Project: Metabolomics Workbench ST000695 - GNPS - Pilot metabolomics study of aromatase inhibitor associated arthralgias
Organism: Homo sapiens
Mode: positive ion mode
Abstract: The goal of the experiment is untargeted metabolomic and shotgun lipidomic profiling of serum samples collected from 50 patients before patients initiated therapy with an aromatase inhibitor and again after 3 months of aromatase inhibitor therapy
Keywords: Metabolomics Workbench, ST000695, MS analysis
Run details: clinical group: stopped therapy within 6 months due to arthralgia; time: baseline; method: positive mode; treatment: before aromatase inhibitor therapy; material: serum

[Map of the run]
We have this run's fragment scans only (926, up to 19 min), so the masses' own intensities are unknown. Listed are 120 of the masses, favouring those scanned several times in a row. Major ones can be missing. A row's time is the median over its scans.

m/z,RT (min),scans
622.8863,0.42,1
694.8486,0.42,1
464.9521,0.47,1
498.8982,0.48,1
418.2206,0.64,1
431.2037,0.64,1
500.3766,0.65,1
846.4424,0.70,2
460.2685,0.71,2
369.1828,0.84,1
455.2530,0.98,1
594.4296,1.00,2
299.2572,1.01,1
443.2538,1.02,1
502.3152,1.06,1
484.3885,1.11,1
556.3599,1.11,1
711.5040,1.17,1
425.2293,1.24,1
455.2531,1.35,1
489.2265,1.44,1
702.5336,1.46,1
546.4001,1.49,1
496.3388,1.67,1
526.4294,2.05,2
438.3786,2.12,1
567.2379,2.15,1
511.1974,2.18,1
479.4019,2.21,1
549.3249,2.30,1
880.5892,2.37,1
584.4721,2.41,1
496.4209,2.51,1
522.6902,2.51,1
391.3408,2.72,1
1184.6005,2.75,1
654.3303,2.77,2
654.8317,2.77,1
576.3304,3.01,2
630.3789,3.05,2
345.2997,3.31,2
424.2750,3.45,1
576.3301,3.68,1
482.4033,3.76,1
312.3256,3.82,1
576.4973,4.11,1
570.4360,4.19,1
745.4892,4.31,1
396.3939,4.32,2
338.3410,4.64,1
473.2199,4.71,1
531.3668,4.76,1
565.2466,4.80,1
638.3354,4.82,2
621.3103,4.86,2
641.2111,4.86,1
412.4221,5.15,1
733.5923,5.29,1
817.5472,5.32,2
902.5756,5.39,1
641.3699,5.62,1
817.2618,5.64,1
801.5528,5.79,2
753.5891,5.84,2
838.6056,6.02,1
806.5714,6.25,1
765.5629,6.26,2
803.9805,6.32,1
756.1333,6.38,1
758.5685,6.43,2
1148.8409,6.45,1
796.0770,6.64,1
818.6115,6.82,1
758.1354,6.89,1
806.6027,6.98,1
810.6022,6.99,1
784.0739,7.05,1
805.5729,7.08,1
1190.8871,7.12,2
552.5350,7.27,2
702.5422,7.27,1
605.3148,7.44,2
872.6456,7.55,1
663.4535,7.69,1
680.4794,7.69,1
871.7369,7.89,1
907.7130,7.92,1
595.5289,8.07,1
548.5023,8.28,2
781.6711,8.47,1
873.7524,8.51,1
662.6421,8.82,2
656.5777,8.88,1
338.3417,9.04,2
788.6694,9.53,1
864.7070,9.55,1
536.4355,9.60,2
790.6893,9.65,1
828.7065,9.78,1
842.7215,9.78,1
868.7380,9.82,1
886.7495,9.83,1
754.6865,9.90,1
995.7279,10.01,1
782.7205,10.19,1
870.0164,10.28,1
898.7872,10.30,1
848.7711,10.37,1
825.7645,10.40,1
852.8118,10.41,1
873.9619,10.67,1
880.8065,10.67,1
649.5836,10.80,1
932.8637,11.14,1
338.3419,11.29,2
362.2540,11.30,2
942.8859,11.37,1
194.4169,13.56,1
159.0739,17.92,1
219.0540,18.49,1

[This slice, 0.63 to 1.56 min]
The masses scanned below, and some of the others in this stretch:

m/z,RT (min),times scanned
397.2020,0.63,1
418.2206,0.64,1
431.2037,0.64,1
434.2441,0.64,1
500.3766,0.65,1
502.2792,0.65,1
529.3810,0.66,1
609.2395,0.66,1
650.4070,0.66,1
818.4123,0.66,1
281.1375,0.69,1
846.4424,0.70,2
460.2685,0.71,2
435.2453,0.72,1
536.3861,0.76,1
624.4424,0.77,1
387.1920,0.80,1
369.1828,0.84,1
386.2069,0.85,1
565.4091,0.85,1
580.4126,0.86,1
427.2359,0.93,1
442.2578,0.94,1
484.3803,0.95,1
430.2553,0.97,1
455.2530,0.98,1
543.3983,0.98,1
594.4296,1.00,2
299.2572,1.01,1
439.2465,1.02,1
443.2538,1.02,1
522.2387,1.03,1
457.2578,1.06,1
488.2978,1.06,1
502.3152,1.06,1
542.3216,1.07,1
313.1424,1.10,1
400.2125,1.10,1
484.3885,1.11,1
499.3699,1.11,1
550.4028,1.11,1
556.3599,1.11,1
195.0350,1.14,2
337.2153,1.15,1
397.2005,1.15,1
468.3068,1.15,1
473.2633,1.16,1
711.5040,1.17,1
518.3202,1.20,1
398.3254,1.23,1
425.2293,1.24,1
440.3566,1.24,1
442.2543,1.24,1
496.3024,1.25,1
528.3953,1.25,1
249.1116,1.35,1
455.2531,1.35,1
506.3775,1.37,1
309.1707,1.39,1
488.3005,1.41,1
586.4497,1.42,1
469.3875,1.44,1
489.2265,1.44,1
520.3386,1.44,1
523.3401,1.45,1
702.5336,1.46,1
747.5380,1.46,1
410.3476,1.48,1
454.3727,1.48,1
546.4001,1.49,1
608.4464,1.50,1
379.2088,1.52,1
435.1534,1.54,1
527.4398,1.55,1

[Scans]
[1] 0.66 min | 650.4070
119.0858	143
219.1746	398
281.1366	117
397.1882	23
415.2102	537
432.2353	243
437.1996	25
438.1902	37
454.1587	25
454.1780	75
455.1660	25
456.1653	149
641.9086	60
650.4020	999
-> Fragments with one fitting formula: 119.0858 C9H11+. Formula candidates: C39H56NO7+ 0.09. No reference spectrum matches.

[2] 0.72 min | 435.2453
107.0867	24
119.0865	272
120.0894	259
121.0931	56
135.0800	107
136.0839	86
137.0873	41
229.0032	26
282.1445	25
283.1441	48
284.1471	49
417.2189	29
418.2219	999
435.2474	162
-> Precursor loses NH3 to 418.2219. Fragments with one fitting formula: 119.0865 C9H11+. No formula scored well. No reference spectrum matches.

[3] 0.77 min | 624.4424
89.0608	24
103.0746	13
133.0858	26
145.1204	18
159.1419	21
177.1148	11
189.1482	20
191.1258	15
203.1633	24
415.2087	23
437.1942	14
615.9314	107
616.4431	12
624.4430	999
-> Fragments with one fitting formula: 89.0608 C4H9O2+. No formula scored well. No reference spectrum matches.

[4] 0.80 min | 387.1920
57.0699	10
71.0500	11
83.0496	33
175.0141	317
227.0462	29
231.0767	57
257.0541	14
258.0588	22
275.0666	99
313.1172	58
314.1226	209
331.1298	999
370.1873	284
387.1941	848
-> Precursor loses C4H8 to 331.1298. Best ion formula, uncertain: C21H27N2O5+. A better scan would help confirm this.

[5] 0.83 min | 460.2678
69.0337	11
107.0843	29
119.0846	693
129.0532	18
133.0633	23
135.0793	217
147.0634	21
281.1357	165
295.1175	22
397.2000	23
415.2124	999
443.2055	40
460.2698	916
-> Precursor loses C2H7N to 415.2124. Fragment formulas: 415.2124 C24H31O6+, 119.0846 C9H11+. Best ion formula, uncertain: C26H38NO6+.

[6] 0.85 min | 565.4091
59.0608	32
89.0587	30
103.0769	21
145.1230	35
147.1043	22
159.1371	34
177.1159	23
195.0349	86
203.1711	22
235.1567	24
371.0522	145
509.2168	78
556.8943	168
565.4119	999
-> Fragments with one fitting formula: 145.1230 C8H17O2+, 89.0587 C4H9O2+, 59.0608 C2H7N2+. No formula scored well. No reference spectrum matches.

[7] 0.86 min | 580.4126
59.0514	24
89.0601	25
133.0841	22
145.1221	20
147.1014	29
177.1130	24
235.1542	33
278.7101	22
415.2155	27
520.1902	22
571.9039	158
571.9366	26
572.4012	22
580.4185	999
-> Fragments with one fitting formula: 89.0601 C4H9O2+. No formula scored well. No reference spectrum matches.

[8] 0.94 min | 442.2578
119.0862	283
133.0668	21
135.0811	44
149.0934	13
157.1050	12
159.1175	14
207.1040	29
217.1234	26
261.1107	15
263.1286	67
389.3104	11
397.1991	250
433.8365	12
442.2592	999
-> Precursor loses C2H7N to 397.1991. Fragments: 397.1991 C24H29O5+, 263.1286 C15H19O4+, 119.0862 C9H11+. Best ion formula, uncertain: C26H36NO5+.

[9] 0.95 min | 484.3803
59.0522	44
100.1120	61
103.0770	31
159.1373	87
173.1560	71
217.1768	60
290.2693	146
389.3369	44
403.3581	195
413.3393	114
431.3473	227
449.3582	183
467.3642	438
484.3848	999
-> Fragments with one fitting formula: 100.1120 C6H14N+. No formula scored well. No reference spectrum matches.

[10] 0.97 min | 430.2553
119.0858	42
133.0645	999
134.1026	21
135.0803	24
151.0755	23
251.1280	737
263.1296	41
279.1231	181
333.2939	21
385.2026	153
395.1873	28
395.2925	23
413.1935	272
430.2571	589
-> Formula candidates: C25H36NO5+ 0.08. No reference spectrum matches.

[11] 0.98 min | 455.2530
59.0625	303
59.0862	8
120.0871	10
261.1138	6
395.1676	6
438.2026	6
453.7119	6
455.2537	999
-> Composition C26H35N2O5+; not identified further. Another ion of the same compound would help confirm this.

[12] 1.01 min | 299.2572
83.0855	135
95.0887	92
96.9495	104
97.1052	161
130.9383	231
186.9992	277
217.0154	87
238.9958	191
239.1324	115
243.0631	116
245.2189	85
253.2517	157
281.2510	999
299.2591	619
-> Precursor loses CH2O2 to 253.2517. Peaks explained: 253.2517 C17H33O+, 83.0855 C6H11+. Best ion formula, uncertain: C18H35O3+.

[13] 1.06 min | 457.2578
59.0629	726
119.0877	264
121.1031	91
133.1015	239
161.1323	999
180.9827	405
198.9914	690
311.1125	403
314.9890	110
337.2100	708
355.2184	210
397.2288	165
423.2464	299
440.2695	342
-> Fragments with one fitting formula: 161.1323 C12H17+, 133.1015 C10H13+. No formula scored well. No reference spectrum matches.

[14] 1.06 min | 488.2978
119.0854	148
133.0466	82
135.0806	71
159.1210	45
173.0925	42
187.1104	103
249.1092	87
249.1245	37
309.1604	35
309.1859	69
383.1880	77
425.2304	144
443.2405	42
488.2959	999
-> Precursor loses C2H7N to 443.2405. Peaks explained: 249.1092 C12H18NaO4+, 187.1104 C11H16NaO+, 135.0806 C9H11O+, 119.0854 C9H11+. Best ion formula, uncertain: C26H43NNaO6+.

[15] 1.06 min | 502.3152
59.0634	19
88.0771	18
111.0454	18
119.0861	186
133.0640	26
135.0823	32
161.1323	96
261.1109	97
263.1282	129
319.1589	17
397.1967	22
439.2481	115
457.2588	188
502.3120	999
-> Precursor loses C2H7N to 457.2588. Fragments with one fitting formula: 161.1323 C12H17+, 119.0861 C9H11+, 111.0454 C6H7O2+. No formula scored well. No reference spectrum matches.

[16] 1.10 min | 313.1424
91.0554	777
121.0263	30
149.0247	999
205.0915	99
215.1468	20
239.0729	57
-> Assigned ions: 149.0247 C8H5O3+, 91.0554 C7H7+. Likely Benzyl butyl phthalate, CCCCOC(=O)c1ccccc1C(=O)OCc1ccccc1 or a close isomer (C19H20O4, [M+H]+). Class: Benzene and substituted derivatives.
Ranked candidates for C19H20O4 [M+H]+: Benzyl butyl phthalate, CCCCOC(=O)c1ccccc1C(=O)OCc1ccccc1 (0.45); none of these (0.55)

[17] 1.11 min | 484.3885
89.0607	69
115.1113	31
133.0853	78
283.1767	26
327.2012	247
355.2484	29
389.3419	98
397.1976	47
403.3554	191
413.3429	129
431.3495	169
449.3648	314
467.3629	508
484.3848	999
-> Precursor loses NH3 to 467.3629. Fragments with one fitting formula: 89.0607 C4H9O2+. No formula scored well. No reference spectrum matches.

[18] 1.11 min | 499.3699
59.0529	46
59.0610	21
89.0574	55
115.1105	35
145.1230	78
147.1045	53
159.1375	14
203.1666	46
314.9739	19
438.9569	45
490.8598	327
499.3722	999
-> Fragments with one fitting formula: 145.1230 C8H17O2+, 59.0610 C2H7N2+. No formula scored well. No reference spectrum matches.

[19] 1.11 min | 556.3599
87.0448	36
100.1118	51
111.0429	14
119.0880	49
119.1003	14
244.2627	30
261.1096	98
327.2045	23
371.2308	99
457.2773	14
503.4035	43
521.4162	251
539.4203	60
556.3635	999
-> Fragments with one fitting formula: 100.1118 C6H14N+, 87.0448 C4H7O2+. No formula scored well. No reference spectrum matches.

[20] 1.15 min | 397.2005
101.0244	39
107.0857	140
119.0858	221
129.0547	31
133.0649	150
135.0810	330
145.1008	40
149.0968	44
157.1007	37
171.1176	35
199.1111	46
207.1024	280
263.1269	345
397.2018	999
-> Peaks explained: 263.1269 C15H19O4+, 207.1024 C12H15O3+, 135.0810 C9H11O+, 133.0649 C9H9O+, 119.0858 C9H11+, 107.0857 C8H11+. Best ion formula, uncertain: C24H29O5+.
Ranked candidates for C24H30O6 [M+H-H2O]+: Dimethyldibenzylidene sorbitol, Cc1ccc(C2OC3COC(c4ccc(C)c(C)c4)OC3C(C(O)CO)O2)cc1C (0.10); Cc1cc(C)cc(C2OC3COC(c4cc(C)cc(C)c4)OC3C(C(O)CO)O2)c1 (0.03); none of these (0.87)

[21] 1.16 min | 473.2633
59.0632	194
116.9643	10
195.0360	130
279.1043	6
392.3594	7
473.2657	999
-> Composition C22H43NaO7P+; not identified further. Another ion of the same compound would help confirm this.

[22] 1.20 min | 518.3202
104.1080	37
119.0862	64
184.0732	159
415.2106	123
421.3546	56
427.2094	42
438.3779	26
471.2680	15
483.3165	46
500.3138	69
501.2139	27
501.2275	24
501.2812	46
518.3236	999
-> Best ion formula, uncertain: C26H49NO7P+. A better scan would help confirm this.

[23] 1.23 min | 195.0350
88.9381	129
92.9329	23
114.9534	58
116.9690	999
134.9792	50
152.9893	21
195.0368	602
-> Likely inorganic or metal-containing ion.

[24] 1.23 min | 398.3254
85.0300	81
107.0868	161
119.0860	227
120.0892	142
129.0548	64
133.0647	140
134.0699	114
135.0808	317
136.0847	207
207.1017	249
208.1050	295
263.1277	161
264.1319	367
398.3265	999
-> Best ion formula, uncertain: C23H44NO4+.

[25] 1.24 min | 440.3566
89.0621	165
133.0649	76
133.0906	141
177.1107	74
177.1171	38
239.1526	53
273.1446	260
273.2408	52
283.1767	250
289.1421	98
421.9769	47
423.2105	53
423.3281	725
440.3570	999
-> Composition C22H50NO7+; not identified further. A better scan would help confirm this.

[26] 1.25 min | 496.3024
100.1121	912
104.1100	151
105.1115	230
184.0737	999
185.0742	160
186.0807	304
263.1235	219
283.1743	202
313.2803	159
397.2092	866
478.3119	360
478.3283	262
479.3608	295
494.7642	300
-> Fragments with one fitting formula: 100.1121 C6H14N+. No formula scored well. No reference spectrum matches.

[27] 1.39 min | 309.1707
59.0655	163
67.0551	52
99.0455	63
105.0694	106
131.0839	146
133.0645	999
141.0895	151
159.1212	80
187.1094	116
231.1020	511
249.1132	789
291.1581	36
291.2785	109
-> Assigned product ions: 249.1132 C14H17O4+, 231.1020 C14H15O3+, 133.0645 C9H9O+, 105.0694 C8H9+, 67.0551 C5H7+. Best ion formula, uncertain: C17H25O5+.

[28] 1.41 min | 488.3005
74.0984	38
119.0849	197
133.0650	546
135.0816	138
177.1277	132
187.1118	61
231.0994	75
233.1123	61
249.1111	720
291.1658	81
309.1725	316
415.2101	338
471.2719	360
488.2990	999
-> Peaks explained: 471.2719 C28H39O6+, 249.1111 C14H17O4+, 133.0650 C9H9O+. Best ion formula, uncertain: C28H42NO6+.

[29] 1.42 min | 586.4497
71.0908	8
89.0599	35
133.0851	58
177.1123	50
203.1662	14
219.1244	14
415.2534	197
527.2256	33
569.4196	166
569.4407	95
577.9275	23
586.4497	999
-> Assigned ions: 415.2534 C18H39O10+, 133.0851 C6H13O3+. Best ion formula, uncertain: C29H64NO10+.
Ranked candidates for C29H60O10 [M+NH4]+: CCCCCCCCCCCOCCOCCOCCOCCOCCOCCOCCOCCOCCO (0.50); none of these (0.50)

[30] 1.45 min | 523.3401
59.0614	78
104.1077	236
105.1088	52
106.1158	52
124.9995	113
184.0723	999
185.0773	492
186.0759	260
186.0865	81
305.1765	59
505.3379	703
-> Fragments with one fitting formula: 104.1077 C5H14NO+, 59.0614 C2H7N2+. No formula scored well. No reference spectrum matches.

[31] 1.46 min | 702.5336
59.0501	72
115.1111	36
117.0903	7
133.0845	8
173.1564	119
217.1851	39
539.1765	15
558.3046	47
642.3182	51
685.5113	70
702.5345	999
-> Precursor loses NH3 to 685.5113. Fragments with one fitting formula: 59.0501 C3H7O+. No formula scored well. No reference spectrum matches.

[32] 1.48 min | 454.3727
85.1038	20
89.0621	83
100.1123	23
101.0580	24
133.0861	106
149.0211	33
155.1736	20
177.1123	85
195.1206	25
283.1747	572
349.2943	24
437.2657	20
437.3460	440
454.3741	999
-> Precursor loses NH3 to 437.3460. Assigned ions: 437.3460 C23H49O7+, 349.2943 C19H41O5+, 283.1747 C12H27O7+, 177.1123 C8H17O4+, 133.0861 C6H13O3+. [M+NH4]+ of C23H48O7; a weak lead is CCCCCCCCCCCOCCOCCOCCOCCOCCOCCO or something close to it. Class: Organooxygen compounds.
Ranked candidates for C23H48O7 [M+NH4]+: CCCCCCCCCCCOCCOCCOCCOCCOCCOCCO (0.39); CCCCCCCCCC(C)OCCOCCOCCOCCOCCOCCO (in silico) (0.03); none of these (0.58)

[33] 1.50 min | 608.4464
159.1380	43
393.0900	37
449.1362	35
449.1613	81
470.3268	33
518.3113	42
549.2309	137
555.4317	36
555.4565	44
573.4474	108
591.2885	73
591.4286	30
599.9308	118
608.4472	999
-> No formula scored well. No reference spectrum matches.

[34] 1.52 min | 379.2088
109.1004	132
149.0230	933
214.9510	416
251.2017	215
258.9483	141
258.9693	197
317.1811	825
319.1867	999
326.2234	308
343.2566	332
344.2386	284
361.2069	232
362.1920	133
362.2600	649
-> Precursor loses C2H4O2 to 319.1867. Best ion formula, uncertain: C19H32NaO6+.

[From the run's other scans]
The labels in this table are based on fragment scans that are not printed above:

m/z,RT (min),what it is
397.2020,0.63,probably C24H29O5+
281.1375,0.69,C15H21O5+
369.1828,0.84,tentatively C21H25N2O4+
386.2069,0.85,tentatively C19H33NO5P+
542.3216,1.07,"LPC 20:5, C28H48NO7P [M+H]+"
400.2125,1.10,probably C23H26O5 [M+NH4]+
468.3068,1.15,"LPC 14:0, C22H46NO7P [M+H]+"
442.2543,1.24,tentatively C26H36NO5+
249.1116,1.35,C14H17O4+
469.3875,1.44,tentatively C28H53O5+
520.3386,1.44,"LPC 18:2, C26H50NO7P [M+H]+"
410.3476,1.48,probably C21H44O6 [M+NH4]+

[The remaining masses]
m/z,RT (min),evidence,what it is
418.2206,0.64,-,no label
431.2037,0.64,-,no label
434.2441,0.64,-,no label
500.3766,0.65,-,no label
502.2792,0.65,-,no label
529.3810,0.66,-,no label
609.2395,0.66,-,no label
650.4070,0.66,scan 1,no label
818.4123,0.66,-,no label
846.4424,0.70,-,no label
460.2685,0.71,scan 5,tentatively C26H38NO6+
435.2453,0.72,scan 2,no label
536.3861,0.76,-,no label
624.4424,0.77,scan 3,no label
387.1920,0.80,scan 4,tentatively C21H27N2O5+
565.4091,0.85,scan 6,no label
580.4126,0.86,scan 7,no label
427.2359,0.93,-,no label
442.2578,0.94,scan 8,tentatively C26H36NO5+
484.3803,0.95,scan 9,no label
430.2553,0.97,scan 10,no label
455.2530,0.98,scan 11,probably C26H35N2O5+
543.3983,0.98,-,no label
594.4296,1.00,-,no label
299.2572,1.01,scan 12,tentatively C18H35O3+
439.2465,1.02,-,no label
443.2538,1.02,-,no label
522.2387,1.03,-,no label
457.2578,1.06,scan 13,no label
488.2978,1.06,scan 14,tentatively C26H43NNaO6+
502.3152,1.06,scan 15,no label
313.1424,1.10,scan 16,"likely Benzyl butyl phthalate or an isomer, C19H20O4 [M+H]+, usually a lab contaminant"
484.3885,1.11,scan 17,no label
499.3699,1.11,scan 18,no label
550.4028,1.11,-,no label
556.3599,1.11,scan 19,no label
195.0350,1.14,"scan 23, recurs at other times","probably an inorganic or metal-containing ion (perhaps background, or a peak's tail)"
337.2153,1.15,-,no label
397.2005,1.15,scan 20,tentatively C24H29O5+
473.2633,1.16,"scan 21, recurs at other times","probably C22H43NaO7P+ (perhaps background, or a peak's tail)"
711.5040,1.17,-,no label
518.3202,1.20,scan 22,tentatively C26H49NO7P+
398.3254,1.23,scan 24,tentatively C23H44NO4+
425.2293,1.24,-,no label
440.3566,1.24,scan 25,probably C22H50NO7+
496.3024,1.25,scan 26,no label
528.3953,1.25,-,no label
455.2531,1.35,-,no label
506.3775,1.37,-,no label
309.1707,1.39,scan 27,tentatively C17H25O5+
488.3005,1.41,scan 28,tentatively C28H42NO6+
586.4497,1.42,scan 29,tentatively C29H64NO10+
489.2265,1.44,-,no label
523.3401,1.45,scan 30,no label
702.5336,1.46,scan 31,no label
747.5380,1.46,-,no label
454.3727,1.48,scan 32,"tentatively CCCCCCCCCCCOCCOCCOCCOCCOCCOCCO or an isomer, C23H48O7 [M+NH4]+, usually a lab contaminant"
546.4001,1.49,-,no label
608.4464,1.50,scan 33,no label
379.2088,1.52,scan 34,tentatively C19H32NaO6+
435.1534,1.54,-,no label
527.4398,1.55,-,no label